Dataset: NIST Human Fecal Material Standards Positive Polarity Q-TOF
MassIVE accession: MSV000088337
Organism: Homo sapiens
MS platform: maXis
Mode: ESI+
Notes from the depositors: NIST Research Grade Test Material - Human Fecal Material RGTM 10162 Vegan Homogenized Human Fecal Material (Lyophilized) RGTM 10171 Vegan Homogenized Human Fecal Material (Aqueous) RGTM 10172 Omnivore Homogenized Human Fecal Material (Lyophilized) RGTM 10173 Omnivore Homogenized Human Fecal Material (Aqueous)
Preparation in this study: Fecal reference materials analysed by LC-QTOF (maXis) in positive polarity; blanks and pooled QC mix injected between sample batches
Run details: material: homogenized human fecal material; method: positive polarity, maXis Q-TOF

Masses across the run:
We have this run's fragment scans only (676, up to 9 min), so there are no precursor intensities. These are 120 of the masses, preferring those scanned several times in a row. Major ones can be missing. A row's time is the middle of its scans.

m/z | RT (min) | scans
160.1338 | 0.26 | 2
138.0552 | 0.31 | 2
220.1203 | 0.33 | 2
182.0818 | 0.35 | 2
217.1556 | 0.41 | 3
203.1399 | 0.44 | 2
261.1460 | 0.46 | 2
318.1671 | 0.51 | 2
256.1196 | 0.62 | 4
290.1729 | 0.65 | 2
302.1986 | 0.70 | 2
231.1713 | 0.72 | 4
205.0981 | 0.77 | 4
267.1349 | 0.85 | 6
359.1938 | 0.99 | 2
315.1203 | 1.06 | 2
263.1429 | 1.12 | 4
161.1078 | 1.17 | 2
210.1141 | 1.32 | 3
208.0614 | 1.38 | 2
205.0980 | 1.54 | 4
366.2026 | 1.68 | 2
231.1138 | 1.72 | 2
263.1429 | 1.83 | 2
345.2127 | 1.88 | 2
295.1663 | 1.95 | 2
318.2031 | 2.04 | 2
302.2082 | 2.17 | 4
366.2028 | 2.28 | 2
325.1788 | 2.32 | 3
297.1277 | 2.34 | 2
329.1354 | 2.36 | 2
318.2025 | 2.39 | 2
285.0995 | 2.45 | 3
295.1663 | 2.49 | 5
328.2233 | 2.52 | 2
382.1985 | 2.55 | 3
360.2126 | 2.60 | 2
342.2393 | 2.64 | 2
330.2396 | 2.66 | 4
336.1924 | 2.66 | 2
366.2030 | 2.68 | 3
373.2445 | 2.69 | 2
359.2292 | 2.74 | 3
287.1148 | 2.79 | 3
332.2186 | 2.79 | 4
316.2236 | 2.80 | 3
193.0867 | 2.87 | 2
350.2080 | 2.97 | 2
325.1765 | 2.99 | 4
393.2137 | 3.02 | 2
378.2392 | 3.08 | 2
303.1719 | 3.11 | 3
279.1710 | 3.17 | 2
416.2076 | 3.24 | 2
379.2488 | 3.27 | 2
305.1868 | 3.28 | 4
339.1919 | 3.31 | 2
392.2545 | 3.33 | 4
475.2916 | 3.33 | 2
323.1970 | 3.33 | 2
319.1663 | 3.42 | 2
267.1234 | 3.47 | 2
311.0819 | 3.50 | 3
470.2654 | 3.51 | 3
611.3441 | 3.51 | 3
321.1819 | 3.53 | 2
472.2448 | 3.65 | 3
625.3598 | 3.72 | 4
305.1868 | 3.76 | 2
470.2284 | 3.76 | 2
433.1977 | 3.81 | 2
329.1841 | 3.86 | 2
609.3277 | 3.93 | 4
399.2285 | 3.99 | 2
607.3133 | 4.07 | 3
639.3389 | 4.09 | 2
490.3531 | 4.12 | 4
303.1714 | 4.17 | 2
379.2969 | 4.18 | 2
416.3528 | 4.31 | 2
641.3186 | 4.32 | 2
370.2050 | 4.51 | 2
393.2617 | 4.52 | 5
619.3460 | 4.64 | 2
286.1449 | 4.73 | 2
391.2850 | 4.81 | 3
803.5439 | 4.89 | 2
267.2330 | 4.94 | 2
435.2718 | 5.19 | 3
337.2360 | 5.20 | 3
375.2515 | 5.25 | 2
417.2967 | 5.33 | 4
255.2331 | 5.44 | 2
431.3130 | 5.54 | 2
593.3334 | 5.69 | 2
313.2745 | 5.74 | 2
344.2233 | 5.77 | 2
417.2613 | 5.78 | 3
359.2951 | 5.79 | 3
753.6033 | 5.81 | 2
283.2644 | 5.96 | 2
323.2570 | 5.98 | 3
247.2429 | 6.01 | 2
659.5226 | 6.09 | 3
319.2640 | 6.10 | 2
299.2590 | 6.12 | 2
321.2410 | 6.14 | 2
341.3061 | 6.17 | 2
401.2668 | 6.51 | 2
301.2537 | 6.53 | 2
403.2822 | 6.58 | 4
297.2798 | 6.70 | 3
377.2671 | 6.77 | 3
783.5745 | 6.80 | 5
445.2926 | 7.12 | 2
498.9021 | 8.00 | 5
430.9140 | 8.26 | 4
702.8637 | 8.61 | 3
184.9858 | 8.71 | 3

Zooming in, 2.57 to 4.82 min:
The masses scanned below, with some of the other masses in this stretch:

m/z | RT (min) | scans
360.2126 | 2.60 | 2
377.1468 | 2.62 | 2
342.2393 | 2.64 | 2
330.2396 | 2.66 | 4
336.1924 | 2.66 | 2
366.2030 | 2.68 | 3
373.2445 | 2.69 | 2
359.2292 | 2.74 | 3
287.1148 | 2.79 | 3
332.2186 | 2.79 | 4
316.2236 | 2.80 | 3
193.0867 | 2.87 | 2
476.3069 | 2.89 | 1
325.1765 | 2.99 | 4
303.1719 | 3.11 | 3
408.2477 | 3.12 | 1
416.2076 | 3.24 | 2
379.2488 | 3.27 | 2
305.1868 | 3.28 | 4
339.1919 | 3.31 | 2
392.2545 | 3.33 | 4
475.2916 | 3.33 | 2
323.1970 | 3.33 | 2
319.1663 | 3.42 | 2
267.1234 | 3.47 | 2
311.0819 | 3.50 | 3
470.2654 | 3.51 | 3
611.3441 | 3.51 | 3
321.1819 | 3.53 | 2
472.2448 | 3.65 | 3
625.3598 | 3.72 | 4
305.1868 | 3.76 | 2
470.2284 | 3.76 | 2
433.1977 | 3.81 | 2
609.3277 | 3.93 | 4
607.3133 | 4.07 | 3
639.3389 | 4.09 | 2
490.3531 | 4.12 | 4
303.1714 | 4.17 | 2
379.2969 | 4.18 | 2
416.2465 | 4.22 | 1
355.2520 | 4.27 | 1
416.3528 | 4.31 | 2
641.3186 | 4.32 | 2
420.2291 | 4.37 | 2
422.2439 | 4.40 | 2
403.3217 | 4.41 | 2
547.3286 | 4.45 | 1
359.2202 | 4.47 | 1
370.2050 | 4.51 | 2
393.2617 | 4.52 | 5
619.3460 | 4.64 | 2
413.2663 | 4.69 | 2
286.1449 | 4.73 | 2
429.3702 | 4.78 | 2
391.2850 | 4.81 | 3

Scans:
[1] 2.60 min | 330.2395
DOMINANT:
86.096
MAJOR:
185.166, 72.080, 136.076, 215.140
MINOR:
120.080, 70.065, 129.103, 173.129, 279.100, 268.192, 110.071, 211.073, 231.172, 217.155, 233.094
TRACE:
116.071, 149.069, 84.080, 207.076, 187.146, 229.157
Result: C16H32N3O4+; most likely C16H31N3O4 as [M+H]+. No structure assigned.
Peak assignments:
70.065: C4H8N+
72.080: C4H10N+
86.096: C5H12N+
110.071: C5H8N3+
116.071: C5H10NO2+
120.080: C8H10N+
129.103: C6H13N2O+
136.076: C8H10NO+
173.129: C8H17N2O2+
185.166: C10H21N2O+
215.140: C10H19N2O3+
217.155: C10H21N2O3+
231.172: C14H21N3+•
268.192: C15H26NO3+ loss of CH6N2O

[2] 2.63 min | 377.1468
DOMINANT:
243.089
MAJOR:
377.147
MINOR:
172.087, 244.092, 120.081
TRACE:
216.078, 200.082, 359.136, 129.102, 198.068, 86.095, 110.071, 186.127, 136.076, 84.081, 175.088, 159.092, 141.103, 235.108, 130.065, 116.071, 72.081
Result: [M+H]+ of C17H20N4O6: Riboflavin, Cc1cc2nc3c(=O)[nH]c(=O)nc-3n(CC(O)C(O)C(O)CO)c2cc1C. Class: Pteridines and derivatives.
Peak assignments:
120.081: C8H10N+
129.102: C6H13N2O+
172.087: C10H10N3+
200.082: C11H10N3O+
216.078: C11H10N3O2+
243.089: C12H11N4O2+ (*n1c2nc(=O)[nH]c(=O)c-2nc2cc(C)c(C)cc21)
359.136: C17H19N4O5+ loss of H2O
377.147: precursor
Possible structures for C17H20N4O6 [M+H]+ (probability):
Riboflavin, Cc1cc2nc3c(=O)[nH]c(=O)nc-3n(CC(O)C(O)C(O)CO)c2cc1C, p=91%
not listed, p=9%

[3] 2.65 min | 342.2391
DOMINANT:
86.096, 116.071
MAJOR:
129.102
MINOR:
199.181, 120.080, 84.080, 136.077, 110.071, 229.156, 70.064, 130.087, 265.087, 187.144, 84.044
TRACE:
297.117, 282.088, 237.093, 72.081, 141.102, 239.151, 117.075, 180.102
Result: C17H32N3O4+; most likely C17H31N3O4 as [M+H]+. No structure assigned.
Peak assignments:
70.064: C4H8N+
72.081: C4H10N+
84.044: C4H6NO+
84.080: C5H10N+
86.096: C5H12N+
110.071: C5H8N3+
116.071: C5H10NO2+
120.080: C8H10N+
129.102: C6H13N2O+
130.087: C6H12NO2+
136.077: C8H10NO+
141.102: C7H13N2O+
180.102: C10H14NO2+
187.144: C9H19N2O2+
199.181: C11H23N2O+
229.156: C11H21N2O3+

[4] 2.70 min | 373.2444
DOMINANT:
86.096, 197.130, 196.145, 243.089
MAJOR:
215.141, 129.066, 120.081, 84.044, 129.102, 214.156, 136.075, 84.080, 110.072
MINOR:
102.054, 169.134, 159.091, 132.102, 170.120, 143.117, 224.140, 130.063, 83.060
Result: C17H33N4O5+; most likely C17H32N4O5 as [M+H]+. No structure assigned.
Peak assignments:
83.060: C4H7N2+
84.044: C4H6NO+
84.080: C5H10N+
86.096: C5H12N+
110.072: C5H8N3+
120.081: C8H10N+
129.066: C5H9N2O2+
129.102: C6H13N2O+
132.102: C6H14NO2+
136.075: C8H10NO+
143.117: C7H15N2O+
159.091: C10H11N2+
169.134: C9H17N2O+
196.145: C10H18N3O+
197.130: C10H17N2O2+
214.156: C10H20N3O2+
224.140: C11H18N3O2+

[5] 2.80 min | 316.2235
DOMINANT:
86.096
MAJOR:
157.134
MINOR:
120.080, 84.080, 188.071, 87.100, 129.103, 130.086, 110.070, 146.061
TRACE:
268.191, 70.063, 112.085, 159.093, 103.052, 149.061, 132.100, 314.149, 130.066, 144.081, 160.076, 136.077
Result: C15H30N3O4+; most likely C15H29N3O4 as [M+H]+. No structure assigned.
Peak assignments:
84.080: C5H10N+
86.096: C5H12N+
110.070: C5H8N3+
120.080: C8H10N+
129.103: C6H13N2O+
130.066: C9H8N+
130.086: C6H12NO2+
144.081: C10H10N+
157.134: C8H17N2O+
160.076: C10H10NO+

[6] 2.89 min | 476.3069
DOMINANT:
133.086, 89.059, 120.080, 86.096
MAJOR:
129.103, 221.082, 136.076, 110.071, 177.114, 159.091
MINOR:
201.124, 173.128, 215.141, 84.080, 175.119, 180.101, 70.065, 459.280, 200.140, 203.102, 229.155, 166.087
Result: Best ion formula, uncertain: C20H46NO11+.
Peak assignments:
89.059: C4H9O2+
133.086: C6H13O3+
166.087: C9H12NO2+
177.114: C11H15NO+•
221.082: C12H13O4+
459.280: C20H43O11+ loss of NH3

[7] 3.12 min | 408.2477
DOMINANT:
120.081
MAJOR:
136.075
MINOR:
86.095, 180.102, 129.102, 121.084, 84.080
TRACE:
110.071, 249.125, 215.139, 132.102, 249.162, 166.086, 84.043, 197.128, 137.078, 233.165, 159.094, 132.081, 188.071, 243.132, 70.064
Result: By mass alone: 132.081 C9H10N+, 120.081 C8H10N+, 110.071 C5H8N3+. Commonly read as 120.081 (phenylalanine immonium), though other structures fit.

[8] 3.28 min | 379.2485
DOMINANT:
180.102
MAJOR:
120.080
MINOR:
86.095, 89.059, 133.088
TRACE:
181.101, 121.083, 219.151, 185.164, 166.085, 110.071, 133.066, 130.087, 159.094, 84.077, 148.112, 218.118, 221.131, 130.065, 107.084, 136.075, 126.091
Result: By mass alone: 148.112 C10H14N+, 130.087 C6H12NO2+, 120.080 C8H10N+, 110.071 C5H8N3+, 89.059 C4H9O2+. Commonly read as 120.080 (phenylalanine immonium), though other structures fit.

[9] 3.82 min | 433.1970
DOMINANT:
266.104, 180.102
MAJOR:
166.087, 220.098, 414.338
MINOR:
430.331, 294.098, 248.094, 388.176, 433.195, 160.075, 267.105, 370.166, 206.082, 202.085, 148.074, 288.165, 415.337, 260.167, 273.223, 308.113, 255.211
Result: Precursor loses CH3NO to 388.176.

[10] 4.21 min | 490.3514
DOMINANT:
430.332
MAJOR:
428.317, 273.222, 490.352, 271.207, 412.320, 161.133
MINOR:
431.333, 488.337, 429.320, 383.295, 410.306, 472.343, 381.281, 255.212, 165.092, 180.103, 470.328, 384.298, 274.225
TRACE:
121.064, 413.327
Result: C29H48NO5+; most likely C29H47NO5 as [M+H]+. No structure assigned. Class: Steroids and steroid derivatives.
Peak assignments:
121.064: C8H9O+
161.133: C12H17+
165.092: C10H13O2+
255.212: C19H27+
271.207: C19H27O+
273.222: C19H29O+
381.281: C26H37O2+
383.295: C26H39O2+
410.306: C27H40NO2+
412.320: C27H42NO2+ loss of C2H6O3
413.327: C24H45O5+ loss of C5H3N
428.317: C27H42NO3+ loss of C2H6O2
430.332: C27H44NO3+ loss of C2H4O2
472.343: C29H46NO4+ loss of H2O
490.352: precursor
Possible structures for C29H47NO5 [M+H]+ (probability):
CC(=O)OC1CC(CO)CNC12OC1CC3C4CCC5CC(O)CCC5(C)C4CCC3(C)C1C2C (in silico), p=10%
CC(=O)OC1CCC2(C)C(CCC3C2CCC2(C)C3CC3OC4(NCC(CO)CC4O)C(C)C32)C1 (in silico), p=3%
not listed, p=87%

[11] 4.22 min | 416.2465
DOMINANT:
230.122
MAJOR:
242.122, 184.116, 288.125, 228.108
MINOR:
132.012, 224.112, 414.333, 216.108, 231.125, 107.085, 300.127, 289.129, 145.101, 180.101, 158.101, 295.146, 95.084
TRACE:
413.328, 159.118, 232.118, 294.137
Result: By mass alone: 159.118 C12H15+, 145.101 C11H13+, 107.085 C8H11+.

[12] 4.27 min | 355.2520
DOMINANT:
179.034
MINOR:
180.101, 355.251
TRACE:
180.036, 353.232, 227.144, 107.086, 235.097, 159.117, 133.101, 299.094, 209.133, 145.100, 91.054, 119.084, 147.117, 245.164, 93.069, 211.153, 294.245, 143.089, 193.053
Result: By mass alone: 147.117 C11H15+, 133.101 C10H13+, 107.086 C8H11+, 91.054 C7H7+.

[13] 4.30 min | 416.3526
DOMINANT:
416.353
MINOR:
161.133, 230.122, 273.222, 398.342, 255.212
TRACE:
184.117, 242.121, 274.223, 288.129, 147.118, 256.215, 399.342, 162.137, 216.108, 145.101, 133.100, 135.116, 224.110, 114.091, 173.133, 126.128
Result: [M+H]+ of C27H45NO2; best candidate, uncertain: Tomatidine, CC1CCC2(NC1)OC1CC3C4CCC5CC(O)CCC5(C)C4CCC3(C)C1C2C. Class: Steroids and steroid derivatives.
Peak assignments:
114.091: C6H12NO+
126.128: C8H16N+
135.116: C10H15+
145.101: C11H13+
147.118: C11H15+
161.133: C12H17+
173.133: C13H17+
273.222: C19H29O+
398.342: C27H44NO+ loss of H2O
416.353: precursor
Possible structures for C27H45NO2 [M+H]+ (probability):
Tomatidine, CC1CCC2(NC1)OC1CC3C4CCC5CC(O)CCC5(C)C4CCC3(C)C1C2C, p=67%
CC1=C(CCC(C)CN)OC2CC3C4CCC5CC(O)CCC5(C)C4CCC3(C)C12, p=4%
COC1CCC2C(CCC3C2CCC2(C)C3CC3OC4(CCC(C)CN4)C(C)C32)C1, p=3%
not listed, p=26%

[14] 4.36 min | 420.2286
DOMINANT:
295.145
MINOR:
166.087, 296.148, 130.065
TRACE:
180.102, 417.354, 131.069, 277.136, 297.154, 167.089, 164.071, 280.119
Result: Best ion formula, uncertain: C25H30N3O3+.
Peak assignments:
130.065: C9H8N+
166.087: C9H12NO2+
180.102: C10H14NO2+
295.145: C18H19N2O2+

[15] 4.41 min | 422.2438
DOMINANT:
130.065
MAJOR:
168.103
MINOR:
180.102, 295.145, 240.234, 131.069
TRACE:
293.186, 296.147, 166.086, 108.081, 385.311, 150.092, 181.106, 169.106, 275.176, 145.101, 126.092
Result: Best ion formula, uncertain: C25H32N3O3+.
Peak assignments:
108.081: C7H10N+
130.065: C9H8N+
166.086: C9H12NO2+
168.103: C9H14NO2+
180.102: C10H14NO2+
293.186: C16H25N2O3+
295.145: C18H19N2O2+

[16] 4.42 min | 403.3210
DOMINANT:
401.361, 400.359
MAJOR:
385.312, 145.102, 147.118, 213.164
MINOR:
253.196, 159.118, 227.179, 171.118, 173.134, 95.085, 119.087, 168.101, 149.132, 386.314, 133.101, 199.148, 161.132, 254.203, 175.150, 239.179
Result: C26H43O3+; most likely C26H46O5 as [M+H-2H2O]+. No structure assigned.

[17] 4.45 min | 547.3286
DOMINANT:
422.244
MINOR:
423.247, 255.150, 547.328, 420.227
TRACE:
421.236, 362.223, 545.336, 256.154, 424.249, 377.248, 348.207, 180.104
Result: C32H43N4O4+; most likely C32H42N4O4 as [M+H]+. No structure assigned. Class: Tetrapyrroles and derivatives.
Peak assignments:
255.150: C16H19N2O+
362.223: C23H28N3O+
420.227: C25H30N3O3+
421.236: C27H33O4+
422.244: C25H32N3O3+
547.328: precursor

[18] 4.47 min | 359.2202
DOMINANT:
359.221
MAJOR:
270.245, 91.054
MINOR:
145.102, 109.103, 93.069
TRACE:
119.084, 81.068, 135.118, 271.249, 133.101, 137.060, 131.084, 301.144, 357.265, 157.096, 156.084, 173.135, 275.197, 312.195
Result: C20H32NaO4+; most likely C20H32O4 as [M+Na]+. No structure assigned.

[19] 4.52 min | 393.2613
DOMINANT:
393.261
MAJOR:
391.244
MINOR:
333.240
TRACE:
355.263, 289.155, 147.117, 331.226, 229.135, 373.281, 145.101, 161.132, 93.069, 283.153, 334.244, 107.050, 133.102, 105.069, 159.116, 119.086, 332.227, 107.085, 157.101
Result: Best ion formula, uncertain: C21H38NaO5+. This scan alone may not settle the call.

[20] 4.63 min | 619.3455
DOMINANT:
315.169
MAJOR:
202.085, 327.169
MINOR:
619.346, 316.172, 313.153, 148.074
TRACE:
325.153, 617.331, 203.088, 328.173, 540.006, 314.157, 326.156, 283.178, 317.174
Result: Likely Stercobilinogen, CCC1C(=O)NC(Cc2[nH]c(Cc3[nH]c(CC4NC(=O)C(C)C4CC)c(C)c3CCC(=O)O)c(CCC(=O)O)c2C)C1C (C33H48N4O6, [M+Na]+).
Peak assignments:
148.074: C7H11NNaO+
202.085: C10H13NNaO2+
619.346: precursor
Possible structures for C33H48N4O6 [M+Na]+ (probability):
Stercobilinogen, CCC1C(=O)NC(Cc2[nH]c(Cc3[nH]c(CC4NC(=O)C(C)C4CC)c(C)c3CCC(=O)O)c(CCC(=O)O)c2C)C1C, p=70%
not listed, p=30%

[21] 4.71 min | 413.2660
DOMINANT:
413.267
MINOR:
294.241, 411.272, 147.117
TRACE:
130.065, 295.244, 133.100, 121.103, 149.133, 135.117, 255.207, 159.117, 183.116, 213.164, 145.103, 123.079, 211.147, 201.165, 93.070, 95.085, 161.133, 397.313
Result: By mass alone: 161.133 C12H17+, 159.117 C12H15+, 149.133 C11H17+, 147.117 C11H15+, 135.117 C10H15+, 130.065 C9H8N+, 95.085 C7H11+, 93.070 C7H9+. Commonly read as 130.065 (indole methylene), though other structures fit.

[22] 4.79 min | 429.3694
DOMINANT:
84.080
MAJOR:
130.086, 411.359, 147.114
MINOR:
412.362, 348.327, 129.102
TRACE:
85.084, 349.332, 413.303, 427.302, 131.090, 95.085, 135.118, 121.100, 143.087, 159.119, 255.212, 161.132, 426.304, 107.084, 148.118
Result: Tentatively 6-amino-2-(12-hydroxyoctadecanoylamino)hexanoic acid, CCCCCCC(O)CCCCCCCCCCC(=O)NC(CCCCN)C(=O)O or a related isomer (C24H48N2O4, [M+H]+). Class: Carboxylic acids and derivatives.
Peak assignments:
84.080: C5H10N+
129.102: C6H13N2O+
130.086: C6H12NO2+
147.114: C6H15N2O2+
348.327: C23H42NO+
411.359: C24H47N2O3+ loss of H2O
Possible structures for C24H48N2O4 [M+H]+ (probability):
6-amino-2-(12-hydroxyoctadecanoylamino)hexanoic acid, CCCCCCC(O)CCCCCCCCCCC(=O)NC(CCCCN)C(=O)O, p=26%
CCCCCCC(O)CCCCCCCCCCC(=O)NCCCCC(N)C(=O)O (in silico), p=3%
not listed, p=71%

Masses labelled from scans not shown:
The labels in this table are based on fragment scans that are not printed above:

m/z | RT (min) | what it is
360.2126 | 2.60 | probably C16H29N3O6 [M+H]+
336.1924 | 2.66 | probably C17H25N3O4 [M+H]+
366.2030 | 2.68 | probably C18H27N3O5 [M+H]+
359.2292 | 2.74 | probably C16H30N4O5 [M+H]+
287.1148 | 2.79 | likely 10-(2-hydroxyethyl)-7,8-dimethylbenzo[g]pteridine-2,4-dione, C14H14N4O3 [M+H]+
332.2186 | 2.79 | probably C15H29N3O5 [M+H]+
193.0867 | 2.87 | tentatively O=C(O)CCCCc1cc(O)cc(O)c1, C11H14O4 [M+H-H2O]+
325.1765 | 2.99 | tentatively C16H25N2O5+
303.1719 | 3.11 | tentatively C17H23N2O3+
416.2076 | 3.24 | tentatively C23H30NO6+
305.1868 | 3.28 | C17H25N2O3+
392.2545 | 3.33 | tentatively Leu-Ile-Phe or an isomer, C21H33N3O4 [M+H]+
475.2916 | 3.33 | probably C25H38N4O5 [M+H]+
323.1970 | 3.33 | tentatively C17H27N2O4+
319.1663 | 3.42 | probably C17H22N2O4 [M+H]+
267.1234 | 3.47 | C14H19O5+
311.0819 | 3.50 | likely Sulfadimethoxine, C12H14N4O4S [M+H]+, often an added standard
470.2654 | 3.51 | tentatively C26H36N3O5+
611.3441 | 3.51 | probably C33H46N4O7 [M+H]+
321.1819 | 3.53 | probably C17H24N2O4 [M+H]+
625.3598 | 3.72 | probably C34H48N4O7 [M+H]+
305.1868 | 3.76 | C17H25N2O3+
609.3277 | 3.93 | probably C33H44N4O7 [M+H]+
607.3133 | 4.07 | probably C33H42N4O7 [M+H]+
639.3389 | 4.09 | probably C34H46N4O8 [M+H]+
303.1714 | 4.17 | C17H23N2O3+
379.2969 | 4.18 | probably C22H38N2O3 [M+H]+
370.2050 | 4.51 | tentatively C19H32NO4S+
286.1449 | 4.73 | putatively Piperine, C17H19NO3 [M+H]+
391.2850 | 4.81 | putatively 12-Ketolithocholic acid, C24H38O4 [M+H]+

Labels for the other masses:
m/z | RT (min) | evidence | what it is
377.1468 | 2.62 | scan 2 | Riboflavin, C17H20N4O6 [M+H]+
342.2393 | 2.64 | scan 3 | probably C17H31N3O4 [M+H]+
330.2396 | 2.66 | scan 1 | probably C16H31N3O4 [M+H]+
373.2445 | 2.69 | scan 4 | probably C17H32N4O5 [M+H]+
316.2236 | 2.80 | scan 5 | probably C15H29N3O4 [M+H]+
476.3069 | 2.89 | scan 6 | tentatively C20H46NO11+, in a PEG-type series, so probably a contaminant
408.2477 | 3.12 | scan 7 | not assigned
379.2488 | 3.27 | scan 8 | not assigned
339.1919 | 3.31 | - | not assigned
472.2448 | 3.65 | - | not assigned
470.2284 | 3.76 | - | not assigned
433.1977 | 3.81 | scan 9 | not assigned
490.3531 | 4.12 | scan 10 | probably C29H47NO5 [M+H]+
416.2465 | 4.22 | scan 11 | not assigned
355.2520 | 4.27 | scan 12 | not assigned
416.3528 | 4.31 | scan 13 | tentatively Tomatidine, C27H45NO2 [M+H]+
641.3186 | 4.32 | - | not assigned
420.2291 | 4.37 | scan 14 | tentatively C25H30N3O3+
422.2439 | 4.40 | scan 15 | tentatively C25H32N3O3+
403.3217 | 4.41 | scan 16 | probably C26H46O5 [M+H-2H2O]+
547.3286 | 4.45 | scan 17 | probably C32H42N4O4 [M+H]+
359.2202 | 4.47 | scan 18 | probably C20H32O4 [M+Na]+
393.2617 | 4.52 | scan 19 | tentatively C21H38NaO5+
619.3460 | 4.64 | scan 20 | likely Stercobilinogen, C33H48N4O6 [M+Na]+
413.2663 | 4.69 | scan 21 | not assigned
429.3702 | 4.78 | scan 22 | tentatively 6-amino-2-(12-hydroxyoctadecanoylamino)hexanoic acid or an isomer, C24H48N2O4 [M+H]+